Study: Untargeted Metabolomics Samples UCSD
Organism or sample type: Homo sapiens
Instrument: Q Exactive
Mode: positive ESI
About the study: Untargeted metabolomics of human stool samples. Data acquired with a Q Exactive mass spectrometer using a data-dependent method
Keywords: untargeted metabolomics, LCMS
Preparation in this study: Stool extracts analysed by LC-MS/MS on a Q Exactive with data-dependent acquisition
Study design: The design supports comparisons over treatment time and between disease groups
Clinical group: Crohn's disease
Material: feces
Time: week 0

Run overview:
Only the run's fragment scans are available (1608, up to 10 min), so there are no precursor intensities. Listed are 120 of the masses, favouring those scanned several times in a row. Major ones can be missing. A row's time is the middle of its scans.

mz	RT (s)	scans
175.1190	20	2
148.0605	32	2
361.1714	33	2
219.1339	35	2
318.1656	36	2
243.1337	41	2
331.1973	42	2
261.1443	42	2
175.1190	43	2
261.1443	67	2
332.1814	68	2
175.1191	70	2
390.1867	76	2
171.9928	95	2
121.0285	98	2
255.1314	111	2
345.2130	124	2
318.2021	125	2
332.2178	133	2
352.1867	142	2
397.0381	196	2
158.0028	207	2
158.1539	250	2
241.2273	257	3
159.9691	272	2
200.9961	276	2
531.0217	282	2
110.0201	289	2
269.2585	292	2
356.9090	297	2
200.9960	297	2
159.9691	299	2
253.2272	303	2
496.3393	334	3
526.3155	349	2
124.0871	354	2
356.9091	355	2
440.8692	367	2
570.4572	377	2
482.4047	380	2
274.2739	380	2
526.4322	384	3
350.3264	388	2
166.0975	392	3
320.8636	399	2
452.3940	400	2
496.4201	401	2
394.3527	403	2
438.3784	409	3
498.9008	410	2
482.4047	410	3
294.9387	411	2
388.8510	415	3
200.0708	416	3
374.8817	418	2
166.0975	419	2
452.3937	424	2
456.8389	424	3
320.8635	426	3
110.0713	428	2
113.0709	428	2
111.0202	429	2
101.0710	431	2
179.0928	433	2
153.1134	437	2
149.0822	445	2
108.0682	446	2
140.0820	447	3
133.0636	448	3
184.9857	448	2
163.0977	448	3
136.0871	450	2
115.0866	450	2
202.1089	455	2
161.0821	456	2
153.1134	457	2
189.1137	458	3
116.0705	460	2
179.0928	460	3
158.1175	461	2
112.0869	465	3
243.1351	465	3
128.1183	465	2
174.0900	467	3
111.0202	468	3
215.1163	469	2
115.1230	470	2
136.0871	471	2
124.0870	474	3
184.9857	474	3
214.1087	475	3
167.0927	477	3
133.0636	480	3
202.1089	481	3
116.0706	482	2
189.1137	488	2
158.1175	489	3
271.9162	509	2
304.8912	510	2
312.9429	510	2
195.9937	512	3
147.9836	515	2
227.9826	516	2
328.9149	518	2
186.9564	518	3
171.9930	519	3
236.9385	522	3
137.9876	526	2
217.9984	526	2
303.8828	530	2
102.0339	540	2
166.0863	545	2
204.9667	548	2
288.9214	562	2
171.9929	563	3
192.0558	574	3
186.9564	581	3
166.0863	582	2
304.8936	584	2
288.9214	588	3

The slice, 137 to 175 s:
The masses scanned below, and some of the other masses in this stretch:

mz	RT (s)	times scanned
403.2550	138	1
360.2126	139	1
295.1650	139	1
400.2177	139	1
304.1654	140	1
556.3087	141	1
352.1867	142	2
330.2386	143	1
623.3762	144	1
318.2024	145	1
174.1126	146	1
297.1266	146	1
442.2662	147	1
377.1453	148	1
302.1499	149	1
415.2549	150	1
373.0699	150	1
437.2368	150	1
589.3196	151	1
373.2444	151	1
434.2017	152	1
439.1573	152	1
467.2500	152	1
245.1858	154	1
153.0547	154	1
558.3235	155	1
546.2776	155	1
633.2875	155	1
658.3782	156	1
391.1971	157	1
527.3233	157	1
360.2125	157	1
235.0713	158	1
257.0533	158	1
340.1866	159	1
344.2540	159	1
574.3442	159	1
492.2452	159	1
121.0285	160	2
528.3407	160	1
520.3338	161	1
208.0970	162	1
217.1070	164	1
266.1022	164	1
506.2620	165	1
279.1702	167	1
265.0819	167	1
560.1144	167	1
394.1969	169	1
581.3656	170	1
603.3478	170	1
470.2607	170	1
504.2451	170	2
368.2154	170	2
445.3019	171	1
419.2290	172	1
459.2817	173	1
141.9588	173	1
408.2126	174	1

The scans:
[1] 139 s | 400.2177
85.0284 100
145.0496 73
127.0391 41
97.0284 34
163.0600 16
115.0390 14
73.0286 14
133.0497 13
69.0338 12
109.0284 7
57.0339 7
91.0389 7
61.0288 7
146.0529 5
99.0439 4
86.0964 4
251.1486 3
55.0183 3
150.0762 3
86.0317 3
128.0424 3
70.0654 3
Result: C16H34NO10+; most likely C16H30O10 as [M+NH4]+. No structure assigned. Confidence 0.98.
Possible structures for C16H30O10 [M+NH4]+ (probability):
  CC(C)CCOC1OC(COC2OCC(O)C(O)C2O)C(O)C(O)C1O (0.10)
  CCCCCOC1OC(COC2OCC(O)C(O)C2O)C(O)C(O)C1O (in silico) (0.08)
  none of these (0.82)
Fragment ions:
  57.0339 C3H5O+
  61.0288 C2H5O2+
  69.0338 C4H5O+
  73.0286 C3H5O2+
  85.0284 C4H5O2+
  91.0389 C3H7O3+
  97.0284 C5H5O2+
  99.0439 C5H7O2+
  109.0284 C6H5O2+
  115.0390 C5H7O3+
  127.0391 C6H7O3+
  133.0497 C5H9O4+
  145.0496 C6H9O4+
  163.0600 C6H11O5+

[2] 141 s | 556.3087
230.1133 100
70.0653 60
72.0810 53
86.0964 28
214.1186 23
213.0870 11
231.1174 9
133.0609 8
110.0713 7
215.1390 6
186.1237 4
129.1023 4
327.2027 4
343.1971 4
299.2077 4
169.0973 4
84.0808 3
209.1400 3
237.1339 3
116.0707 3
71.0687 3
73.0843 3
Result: C24H42N7O8+; most likely C24H41N7O8 as [M+H]+. No structure assigned. Confidence 0.98.
Fragment ions:
  70.0653 C4H8N+
  72.0810 C4H10N+
  86.0964 C5H12N+
  110.0713 C5H8N3+
  129.1023 C6H13N2O+
  133.0609 C4H9N2O3+
  186.1237 C8H16N3O2+
  213.0870 C9H13N2O4+
  214.1186 C9H16N3O3+
  215.1390 C10H19N2O3+
  230.1133 C9H16N3O4+
  327.2027 C15H27N4O4+
  343.1971 C15H27N4O5+

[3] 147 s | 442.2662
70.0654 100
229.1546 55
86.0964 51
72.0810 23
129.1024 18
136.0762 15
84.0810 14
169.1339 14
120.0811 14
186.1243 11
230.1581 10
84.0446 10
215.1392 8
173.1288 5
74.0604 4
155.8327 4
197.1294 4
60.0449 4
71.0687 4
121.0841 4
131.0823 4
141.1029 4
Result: C20H36N5O6+; most likely C20H35N5O6 as [M+H]+. No structure assigned. Confidence 0.94.
Possible structures for C20H35N5O6 [M+H]+ (probability):
  CCC(C)C(NC(=O)C1CCCN1C(=O)C(NC(=O)C(N)CC(N)=O)C(C)C)C(=O)O (in silico) (0.10)
  CC(C)CC(NC(=O)C1CCCN1C(=O)C(NC(=O)C(N)CC(N)=O)C(C)C)C(=O)O (in silico) (0.05)
  none of these (0.85)
Fragment ions:
  60.0449 C2H6NO+
  70.0654 C4H8N+
  72.0810 C4H10N+
  74.0604 C3H8NO+
  84.0446 C4H6NO+
  84.0810 C5H10N+
  86.0964 C5H12N+
  120.0811 C8H10N+
  129.1024 C6H13N2O+
  136.0762 C8H10NO+
  169.1339 C9H17N2O+
  173.1288 C8H17N2O2+
  186.1243 C8H16N3O2+
  197.1294 C10H17N2O2+
  215.1392 C10H19N2O3+
  229.1546 C11H21N2O3+

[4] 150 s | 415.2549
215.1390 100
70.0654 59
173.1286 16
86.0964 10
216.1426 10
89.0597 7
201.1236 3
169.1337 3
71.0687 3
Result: C19H35N4O6+; most likely C19H34N4O6 as [M+H]+. No structure assigned. Confidence 0.98.
Possible structures for C19H34N4O6 [M+H]+ (probability):
  CCC(C)C(NC(=O)C(N)CO)C(=O)N1CCCC1C(=O)NC(C(=O)O)C(C)C (in silico) (0.08)
  CC(C)CC(NC(=O)C(N)CO)C(=O)N1CCCC1C(=O)NC(C(=O)O)C(C)C (in silico) (0.04)
  none of these (0.88)
Fragment ions:
  70.0654 C4H8N+
  86.0964 C5H12N+
  89.0597 C4H9O2+
  173.1286 C8H17N2O2+
  215.1390 C10H19N2O3+

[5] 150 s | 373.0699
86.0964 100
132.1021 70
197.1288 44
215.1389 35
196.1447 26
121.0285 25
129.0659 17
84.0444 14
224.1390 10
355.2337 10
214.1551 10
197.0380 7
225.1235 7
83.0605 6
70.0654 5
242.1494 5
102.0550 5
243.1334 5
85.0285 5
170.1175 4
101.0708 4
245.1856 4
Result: Low-mass fragments fit 132.1021 C6H14NO2+, 129.0659 C5H9N2O2+, 102.0550 C4H8NO2+, 86.0964 C5H12N+, 84.0444 C4H6NO+, 83.0605 C4H7N2+, 70.0654 C4H8N+. Ranked ion formulas (unconfirmed): C14H17N2O8S+ 0.38. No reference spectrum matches.

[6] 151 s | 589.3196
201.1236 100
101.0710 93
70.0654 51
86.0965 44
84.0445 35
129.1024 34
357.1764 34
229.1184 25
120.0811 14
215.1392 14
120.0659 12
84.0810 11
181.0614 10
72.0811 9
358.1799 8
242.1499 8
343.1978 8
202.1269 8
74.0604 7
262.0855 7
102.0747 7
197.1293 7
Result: C25H45N6O10+; most likely C25H44N6O10 as [M+H]+. No structure assigned. Confidence 0.99.
Fragment ions:
  70.0654 C4H8N+
  72.0811 C4H10N+
  74.0604 C3H8NO+
  84.0445 C4H6NO+
  84.0810 C5H10N+
  86.0965 C5H12N+
  101.0710 C4H9N2O+
  120.0659 C4H10NO3+
  120.0811 C8H10N+
  129.1024 C6H13N2O+
  181.0614 C8H9N2O3+
  197.1293 C10H17N2O2+
  201.1236 C9H17N2O3+
  215.1392 C10H19N2O3+
  229.1184 C10H17N2O4+
  242.1499 C11H20N3O3+
  262.0855 C17H12NO2+
  343.1978 C15H27N4O5+

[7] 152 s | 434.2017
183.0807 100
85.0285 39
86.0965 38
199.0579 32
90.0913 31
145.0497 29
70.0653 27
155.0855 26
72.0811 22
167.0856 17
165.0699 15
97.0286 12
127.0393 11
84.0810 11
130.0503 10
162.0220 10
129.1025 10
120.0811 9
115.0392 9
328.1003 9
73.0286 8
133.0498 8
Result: Best ion formula, uncertain: C19H32NO10+. Confidence 0.67.
Fragment ions:
  73.0286 C3H5O2+
  85.0285 C4H5O2+
  97.0286 C5H5O2+
  115.0392 C5H7O3+
  127.0393 C6H7O3+
  133.0498 C5H9O4+
  145.0497 C6H9O4+
  155.0855 C12H11+
  165.0699 C13H9+
  167.0856 C13H11+
  183.0807 C13H11O+

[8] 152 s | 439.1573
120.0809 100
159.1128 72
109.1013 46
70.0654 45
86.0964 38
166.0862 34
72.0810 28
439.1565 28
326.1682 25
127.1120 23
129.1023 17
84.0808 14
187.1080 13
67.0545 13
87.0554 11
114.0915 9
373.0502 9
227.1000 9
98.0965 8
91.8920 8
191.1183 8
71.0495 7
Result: Low-mass fragments fit 159.1128 C7H15N2O2+, 129.1023 C6H13N2O+, 127.1120 C8H15O+, 120.0809 C8H10N+, 114.0915 C6H12NO+, 109.1013 C8H13+, 98.0965 C6H12N+, 87.0554 C3H7N2O+, 86.0964 C5H12N+, 84.0808 C5H10N+, 72.0810 C4H10N+, 71.0495 C4H7O+, 70.0654 C4H8N+, 67.0545 C5H7+. Ranked ion formulas (unconfirmed): C17H23N6O8+ 0.10. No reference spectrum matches.

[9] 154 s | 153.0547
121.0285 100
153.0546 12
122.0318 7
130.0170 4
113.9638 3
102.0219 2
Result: Best ion formula, uncertain: C8H9O3+. May be an in-source fragment. Confidence 0.83.
Fragment ions:
  121.0285 C7H5O2+ (loss of CH4O)
  153.0546 C8H9O3+ precursor

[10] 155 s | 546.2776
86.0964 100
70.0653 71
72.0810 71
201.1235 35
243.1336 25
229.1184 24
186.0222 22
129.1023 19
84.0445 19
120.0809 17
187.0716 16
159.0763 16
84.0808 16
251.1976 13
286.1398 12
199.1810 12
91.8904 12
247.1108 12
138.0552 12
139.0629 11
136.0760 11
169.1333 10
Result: Low-mass fragments fit 169.1333 C9H17N2O+, 159.0763 C6H11N2O3+, 138.0552 C7H8NO2+, 136.0760 C8H10NO+, 129.1023 C6H13N2O+, 120.0809 C8H10N+, 86.0964 C5H12N+, 84.0808 C5H10N+, 84.0445 C4H6NO+, 72.0810 C4H10N+, 70.0653 C4H8N+. No confident formula. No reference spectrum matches.

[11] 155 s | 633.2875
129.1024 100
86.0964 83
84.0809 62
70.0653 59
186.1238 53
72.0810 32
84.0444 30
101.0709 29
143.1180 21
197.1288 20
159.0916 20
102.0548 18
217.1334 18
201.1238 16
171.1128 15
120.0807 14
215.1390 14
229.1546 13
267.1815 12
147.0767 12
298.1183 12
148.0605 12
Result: Best ion formula, uncertain: C27H42N6NaO10+. Another ion of the same compound would help confirm this. Confidence 0.54.
Fragment ions:
  70.0653 C4H8N+
  72.0810 C4H10N+
  84.0444 C4H6NO+
  84.0809 C5H10N+
  86.0964 C5H12N+
  101.0709 C4H9N2O+
  102.0548 C4H8NO2+
  120.0807 C8H10N+
  129.1024 C6H13N2O+
  143.1180 C7H15N2O+
  147.0767 C5H11N2O3+
  148.0605 C5H10NO4+
  159.0916 C10H11N2+
  171.1128 C8H15N2O2+
  186.1238 C8H16N3O2+
  197.1288 C10H17N2O2+
  201.1238 C9H17N2O3+
  215.1390 C10H19N2O3+
  217.1334 C13H17N2O+
  229.1546 C11H21N2O3+
  267.1815 C13H23N4O2+
  298.1183 C16H16N3O3+

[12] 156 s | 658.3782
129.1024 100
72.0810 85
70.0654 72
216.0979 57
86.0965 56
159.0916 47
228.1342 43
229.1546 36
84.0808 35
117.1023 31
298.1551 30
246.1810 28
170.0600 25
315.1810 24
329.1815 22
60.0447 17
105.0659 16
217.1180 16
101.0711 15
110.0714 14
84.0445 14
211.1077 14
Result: C29H52N7O10+; most likely C29H51N7O10 as [M+H]+. No structure assigned. This scan alone may not settle the call. Confidence 0.81.
Fragment ions:
  60.0447 C2H6NO+
  70.0654 C4H8N+
  72.0810 C4H10N+
  84.0445 C4H6NO+
  84.0808 C5H10N+
  86.0965 C5H12N+
  101.0711 C4H9N2O+
  105.0659 C3H9N2O2+
  110.0714 C5H8N3+
  117.1023 C5H13N2O+
  129.1024 C6H13N2O+
  159.0916 C10H11N2+
  170.0600 C11H8NO+
  211.1077 C10H15N2O3+
  216.0979 C8H14N3O4+
  217.1180 C9H17N2O4+
  228.1342 C10H18N3O3+
  229.1546 C11H21N2O3+
  246.1810 C11H24N3O3+
  298.1551 C17H20N3O2+

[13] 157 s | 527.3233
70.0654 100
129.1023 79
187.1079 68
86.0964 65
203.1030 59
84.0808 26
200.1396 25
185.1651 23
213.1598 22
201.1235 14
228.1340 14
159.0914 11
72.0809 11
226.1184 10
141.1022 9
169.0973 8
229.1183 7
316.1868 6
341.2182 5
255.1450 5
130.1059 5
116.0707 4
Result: Low-mass fragments fit 169.0973 C8H13N2O2+, 159.0914 C10H11N2+, 141.1022 C7H13N2O+, 129.1023 C6H13N2O+, 86.0964 C5H12N+, 84.0808 C5H10N+, 72.0809 C4H10N+, 70.0654 C4H8N+. No confident formula. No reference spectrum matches.

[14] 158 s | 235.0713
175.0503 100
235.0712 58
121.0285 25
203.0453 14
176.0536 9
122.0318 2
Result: C11H11N2O4+; most likely C11H10N2O4 as [M+H]+. No structure assigned. Confidence 0.98.
Fragment ions:
  121.0285 C7H5O2+
  175.0503 C9H7N2O2+ (loss of C2H4O2)
  203.0453 C10H7N2O3+ (loss of CH4O)
  235.0712 C11H11N2O4+ precursor

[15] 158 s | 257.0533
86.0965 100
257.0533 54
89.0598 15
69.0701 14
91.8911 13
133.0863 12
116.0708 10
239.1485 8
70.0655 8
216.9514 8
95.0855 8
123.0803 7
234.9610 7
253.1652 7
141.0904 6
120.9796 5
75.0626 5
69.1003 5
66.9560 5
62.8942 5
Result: Appears at about the same time as scan 14, and together they fit one molecule, C11H10N2O4, as [M+H]+ there and [M+Na]+ here. The ion is then C11H10N2NaO4+.

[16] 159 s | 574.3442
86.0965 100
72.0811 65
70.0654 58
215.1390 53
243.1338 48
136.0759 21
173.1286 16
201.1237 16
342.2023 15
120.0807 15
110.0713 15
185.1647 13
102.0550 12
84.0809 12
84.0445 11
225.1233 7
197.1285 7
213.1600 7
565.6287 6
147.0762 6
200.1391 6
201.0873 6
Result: C26H48N5O9+; most likely C26H47N5O9 as [M+H]+. No structure assigned. Confidence 0.97.
Fragment ions:
  70.0654 C4H8N+
  72.0811 C4H10N+
  84.0445 C4H6NO+
  84.0809 C5H10N+
  86.0965 C5H12N+
  102.0550 C4H8NO2+
  110.0713 C5H8N3+
  120.0807 C8H10N+
  136.0759 C8H10NO+
  147.0762 C5H11N2O3+
  173.1286 C8H17N2O2+
  185.1647 C10H21N2O+
  197.1285 C10H17N2O2+
  200.1391 C9H18N3O2+
  201.0873 C8H13N2O4+
  201.1237 C9H17N2O3+
  213.1600 C11H21N2O2+
  215.1390 C10H19N2O3+
  225.1233 C11H17N2O3+
  243.1338 C11H19N2O4+
  342.2023 C16H28N3O5+

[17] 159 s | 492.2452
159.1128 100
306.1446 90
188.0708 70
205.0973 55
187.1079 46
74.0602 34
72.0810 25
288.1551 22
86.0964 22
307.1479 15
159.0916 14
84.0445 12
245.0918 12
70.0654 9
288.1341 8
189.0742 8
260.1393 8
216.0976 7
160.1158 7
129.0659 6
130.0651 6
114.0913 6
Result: C23H34N5O7+; most likely C23H33N5O7 as [M+H]+. No structure assigned. Confidence 0.99.
Possible structures for C23H33N5O7 [M+H]+ (probability):
  CC(C)C(NC(=O)C(N)CO)C(=O)NC(C(=O)NC(Cc1c[nH]c2ccccc12)C(=O)O)C(C)O (in silico) (0.21)
  none of these (0.79)
Fragment ions:
  70.0654 C4H8N+
  72.0810 C4H10N+
  74.0602 C3H8NO+
  84.0445 C4H6NO+
  86.0964 C5H12N+
  114.0913 C6H12NO+
  129.0659 C5H9N2O2+
  130.0651 C9H8N+
  159.0916 C10H11N2+
  159.1128 C7H15N2O2+
  187.1079 C8H15N2O3+
  188.0708 C11H10NO2+
  205.0973 C11H13N2O2+
  216.0976 C8H14N3O4+
  245.0918 C13H13N2O3+
  260.1393 C14H18N3O2+
  288.1341 C15H18N3O3+
  288.1551 C12H22N3O5+
  306.1446 C15H20N3O4+

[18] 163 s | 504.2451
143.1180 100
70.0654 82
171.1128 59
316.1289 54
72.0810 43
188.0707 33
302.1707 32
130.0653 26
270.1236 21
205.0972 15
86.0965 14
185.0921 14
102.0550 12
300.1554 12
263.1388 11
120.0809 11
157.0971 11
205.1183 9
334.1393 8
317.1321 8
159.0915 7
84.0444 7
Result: C24H34N5O7+; most likely C24H33N5O7 as [M+H]+. No structure assigned. Confidence 0.97.
Possible structures for C24H33N5O7 [M+H]+ (probability):
  CC(C)CC(NC(=O)CN)C(=O)NC(CCC(=O)O)C(=O)NC(Cc1c[nH]c2ccccc12)C(=O)O (in silico) (0.06)
  CCC(C)C(NC(=O)CN)C(=O)NC(CCC(=O)O)C(=O)NC(Cc1c[nH]c2ccccc12)C(=O)O (in silico) (0.04)
  none of these (0.90)
Fragment ions:
  70.0654 C4H8N+
  72.0810 C4H10N+
  84.0444 C4H6NO+
  86.0965 C5H12N+
  102.0550 C4H8NO2+
  120.0809 C8H10N+
  130.0653 C9H8N+
  143.1180 C7H15N2O+
  157.0971 C7H13N2O2+
  159.0915 C10H11N2+
  171.1128 C8H15N2O2+
  185.0921 C8H13N2O3+
  188.0707 C11H10NO2+
  205.0972 C11H13N2O2+
  205.1183 C8H17N2O4+
  263.1388 C14H19N2O3+
  270.1236 C15H16N3O2+
  300.1554 C13H22N3O5+
  302.1707 C13H24N3O5+
  316.1289 C16H18N3O4+
  334.1393 C16H20N3O5+

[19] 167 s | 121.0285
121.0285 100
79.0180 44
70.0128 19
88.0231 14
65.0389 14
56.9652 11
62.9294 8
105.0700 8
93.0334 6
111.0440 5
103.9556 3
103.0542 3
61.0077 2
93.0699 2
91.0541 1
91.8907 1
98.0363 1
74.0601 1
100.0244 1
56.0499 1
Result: Best ion formula, uncertain: C7H5O2+.

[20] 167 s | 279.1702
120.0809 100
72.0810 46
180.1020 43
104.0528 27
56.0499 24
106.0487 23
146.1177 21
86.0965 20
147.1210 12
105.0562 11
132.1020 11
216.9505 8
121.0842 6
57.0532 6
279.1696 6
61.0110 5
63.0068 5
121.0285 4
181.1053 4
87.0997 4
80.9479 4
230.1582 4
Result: C15H23N2O3+; most likely C15H22N2O3 as [M+H]+. No structure assigned. Confidence 0.95. Class: Carboxylic acids and derivatives.
Possible structures for C15H22N2O3 [M+H]+ (probability):
  COC(=O)C(Cc1ccccc1)NC(=O)C(N)C(C)C (0.19)
  none of these (0.81)
Fragment ions:
  56.0499 C3H6N+
  63.0068 CH3O3+
  72.0810 C4H10N+
  86.0965 C5H12N+
  120.0809 C8H10N+
  121.0285 C7H5O2+
  132.1020 C6H14NO2+
  146.1177 C7H16NO2+
  180.1020 C10H14NO2+ (loss of C5H9NO)
  279.1696 C15H23N2O3+ precursor

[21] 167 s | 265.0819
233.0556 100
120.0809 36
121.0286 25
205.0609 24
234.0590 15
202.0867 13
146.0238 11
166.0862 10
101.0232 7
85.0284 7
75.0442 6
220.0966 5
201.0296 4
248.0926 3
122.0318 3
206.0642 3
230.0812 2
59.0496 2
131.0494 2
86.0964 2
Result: C12H13N2O5+; most likely C12H12N2O5 as [M+H]+. No structure assigned. Confidence 0.91.
Fragment ions:
  75.0442 C3H7O2+
  85.0284 C4H5O2+
  101.0232 C4H5O3+
  120.0809 C8H10N+
  121.0286 C7H5O2+
  166.0862 C9H12NO2+ (loss of C3HNO3)
  205.0609 C10H9N2O3+ (loss of C2H4O2)
  233.0556 C11H9N2O4+ (loss of CH4O)

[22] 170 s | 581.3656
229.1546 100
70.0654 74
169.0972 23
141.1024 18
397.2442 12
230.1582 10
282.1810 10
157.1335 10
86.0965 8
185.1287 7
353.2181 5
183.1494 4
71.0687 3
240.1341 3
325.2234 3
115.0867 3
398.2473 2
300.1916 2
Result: C28H49N6O7+; most likely C28H48N6O7 as [M+H]+. No structure assigned. Confidence 0.99.
Fragment ions:
  70.0654 C4H8N+
  86.0965 C5H12N+
  141.1024 C7H13N2O+
  157.1335 C8H17N2O+
  169.0972 C8H13N2O2+
  183.1494 C10H19N2O+
  185.1287 C9H17N2O2+
  229.1546 C11H21N2O3+
  282.1810 C14H24N3O3+
  353.2181 C17H29N4O4+
  397.2442 C19H33N4O5+

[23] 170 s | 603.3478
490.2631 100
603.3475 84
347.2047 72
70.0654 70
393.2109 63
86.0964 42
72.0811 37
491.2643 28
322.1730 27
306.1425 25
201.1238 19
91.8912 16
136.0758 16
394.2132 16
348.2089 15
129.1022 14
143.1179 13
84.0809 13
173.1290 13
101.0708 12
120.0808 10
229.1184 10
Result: Comes out with scan 22, and the two masses fit one molecule, C28H48N6O7, as [M+H]+ there and [M+Na]+ here. The ion is then C28H48N6NaO7+.
Fragment ions:
  70.0654 C4H8N+
  72.0811 C4H10N+
  84.0809 C5H10N+
  86.0964 C5H12N+
  101.0708 C4H9N2O+
  120.0808 C8H10N+
  129.1022 C6H13N2O+
  136.0758 C8H10NO+
  143.1179 C7H15N2O+
  173.1290 C8H17N2O2+
  201.1238 C9H17N2O3+
  229.1184 C10H17N2O4+
  306.1425 C13H21N3NaO4+
  393.2109 C17H30N4NaO5+
  490.2631 C22H37N5NaO6+
  603.3475 C28H48N6NaO7+ precursor

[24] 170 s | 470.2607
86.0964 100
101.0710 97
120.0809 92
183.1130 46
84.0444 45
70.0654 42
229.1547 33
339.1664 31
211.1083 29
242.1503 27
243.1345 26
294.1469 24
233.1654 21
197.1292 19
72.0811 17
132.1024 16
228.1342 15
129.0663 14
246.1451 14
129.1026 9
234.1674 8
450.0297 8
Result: C21H36N5O7+; most likely C21H35N5O7 as [M+H]+. No structure assigned. Confidence 0.91.
Fragment ions:
  70.0654 C4H8N+
  72.0811 C4H10N+
  84.0444 C4H6NO+
  86.0964 C5H12N+
  101.0710 C4H9N2O+
  120.0809 C8H10N+
  129.0663 C5H9N2O2+
  129.1026 C6H13N2O+
  132.1024 C6H14NO2+
  183.1130 C9H15N2O2+
  197.1292 C10H17N2O2+
  211.1083 C10H15N2O3+
  228.1342 C10H18N3O3+
  229.1547 C11H21N2O3+
  233.1654 C14H21N2O+
  242.1503 C11H20N3O3+
  243.1345 C11H19N2O4+
  246.1451 C10H20N3O4+
  294.1469 C16H22O5+•
  339.1664 C15H23N4O5+

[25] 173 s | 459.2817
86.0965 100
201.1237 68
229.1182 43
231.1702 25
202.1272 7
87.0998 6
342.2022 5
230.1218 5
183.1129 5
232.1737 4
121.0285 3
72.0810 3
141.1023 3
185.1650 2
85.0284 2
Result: C21H39N4O7+; most likely C21H38N4O7 as [M+H]+. No structure assigned. Confidence 0.96.
Possible structures for C21H38N4O7 [M+H]+ (probability):
  CC(C)CC(NC(=O)C(NC(=O)C(N)CCC(=O)O)C(C)C)C(=O)NC(C(=O)O)C(C)C (in silico) (0.16)
  none of these (0.84)
Fragment ions:
  86.0965 C5H12N+
  183.1129 C9H15N2O2+
  201.1237 C9H17N2O3+
  229.1182 C10H17N2O4+
  231.1702 C11H23N2O3+
  342.2022 C16H28N3O5+

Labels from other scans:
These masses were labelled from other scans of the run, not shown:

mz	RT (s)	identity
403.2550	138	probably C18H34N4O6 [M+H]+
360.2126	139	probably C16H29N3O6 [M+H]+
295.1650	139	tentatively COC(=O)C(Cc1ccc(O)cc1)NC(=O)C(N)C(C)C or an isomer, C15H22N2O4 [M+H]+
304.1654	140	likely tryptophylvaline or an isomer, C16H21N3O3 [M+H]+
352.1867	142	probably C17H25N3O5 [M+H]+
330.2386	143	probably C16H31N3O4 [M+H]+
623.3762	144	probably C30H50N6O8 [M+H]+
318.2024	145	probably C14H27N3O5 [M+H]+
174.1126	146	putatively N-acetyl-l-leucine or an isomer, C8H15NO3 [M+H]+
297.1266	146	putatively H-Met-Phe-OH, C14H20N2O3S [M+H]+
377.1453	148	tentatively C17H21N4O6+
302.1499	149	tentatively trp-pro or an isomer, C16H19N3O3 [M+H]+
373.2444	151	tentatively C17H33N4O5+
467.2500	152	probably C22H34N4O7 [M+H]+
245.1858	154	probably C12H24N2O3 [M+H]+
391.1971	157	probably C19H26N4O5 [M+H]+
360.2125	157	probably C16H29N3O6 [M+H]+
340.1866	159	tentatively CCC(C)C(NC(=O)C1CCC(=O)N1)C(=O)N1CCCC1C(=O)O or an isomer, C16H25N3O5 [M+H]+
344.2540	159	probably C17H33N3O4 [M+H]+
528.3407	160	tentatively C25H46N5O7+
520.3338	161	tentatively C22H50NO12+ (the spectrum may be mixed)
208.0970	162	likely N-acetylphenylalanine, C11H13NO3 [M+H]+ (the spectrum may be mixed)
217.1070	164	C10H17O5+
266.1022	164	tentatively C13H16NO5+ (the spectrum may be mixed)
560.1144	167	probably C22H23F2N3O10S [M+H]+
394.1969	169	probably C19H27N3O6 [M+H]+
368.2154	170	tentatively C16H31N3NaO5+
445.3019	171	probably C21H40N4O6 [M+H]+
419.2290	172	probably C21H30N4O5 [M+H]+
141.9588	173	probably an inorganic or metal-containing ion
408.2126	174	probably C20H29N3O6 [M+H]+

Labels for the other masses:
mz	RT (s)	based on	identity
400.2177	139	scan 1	probably C16H30O10 [M+NH4]+
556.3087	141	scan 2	probably C24H41N7O8 [M+H]+
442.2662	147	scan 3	probably C20H35N5O6 [M+H]+
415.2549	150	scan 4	probably C19H34N4O6 [M+H]+
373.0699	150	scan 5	unknown
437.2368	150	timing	probably [M+Na]+ of the molecule that gives 415.2549 (C19H34N4O6)
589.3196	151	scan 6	probably C25H44N6O10 [M+H]+
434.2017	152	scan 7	tentatively C19H32NO10+
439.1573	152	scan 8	unknown
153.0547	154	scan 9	tentatively C8H9O3+
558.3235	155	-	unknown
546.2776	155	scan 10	unknown
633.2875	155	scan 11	tentatively C27H42N6NaO10+
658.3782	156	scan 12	probably C29H51N7O10 [M+H]+
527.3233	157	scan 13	unknown
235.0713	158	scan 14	probably C11H10N2O4 [M+H]+
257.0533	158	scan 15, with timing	probably [M+Na]+ of the molecule that gives 235.0713 (C11H10N2O4)
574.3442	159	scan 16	probably C26H47N5O9 [M+H]+
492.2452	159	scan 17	probably C23H33N5O7 [M+H]+
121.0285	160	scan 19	tentatively C7H5O2+
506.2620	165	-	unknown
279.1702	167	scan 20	probably C15H22N2O3 [M+H]+
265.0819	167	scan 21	probably C12H12N2O5 [M+H]+
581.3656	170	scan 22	probably C28H48N6O7 [M+H]+
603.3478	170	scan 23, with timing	probably [M+Na]+ of the molecule that gives 581.3656 (C28H48N6O7)
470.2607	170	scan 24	probably C21H35N5O7 [M+H]+
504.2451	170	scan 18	probably C24H33N5O7 [M+H]+
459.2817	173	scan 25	probably C21H38N4O7 [M+H]+

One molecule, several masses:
- At 150 s, 2 masses probably come from one molecule, C19H34N4O6: 415.2549 [M+H]+ and 437.2368 [M+Na]+.
- At 158 s, 2 masses probably come from one molecule, C11H10N2O4: 235.0713 [M+H]+ and 257.0533 [M+Na]+.
- At 170 s, 2 masses probably come from one molecule, C28H48N6O7: 581.3656 [M+H]+ and 603.3478 [M+Na]+.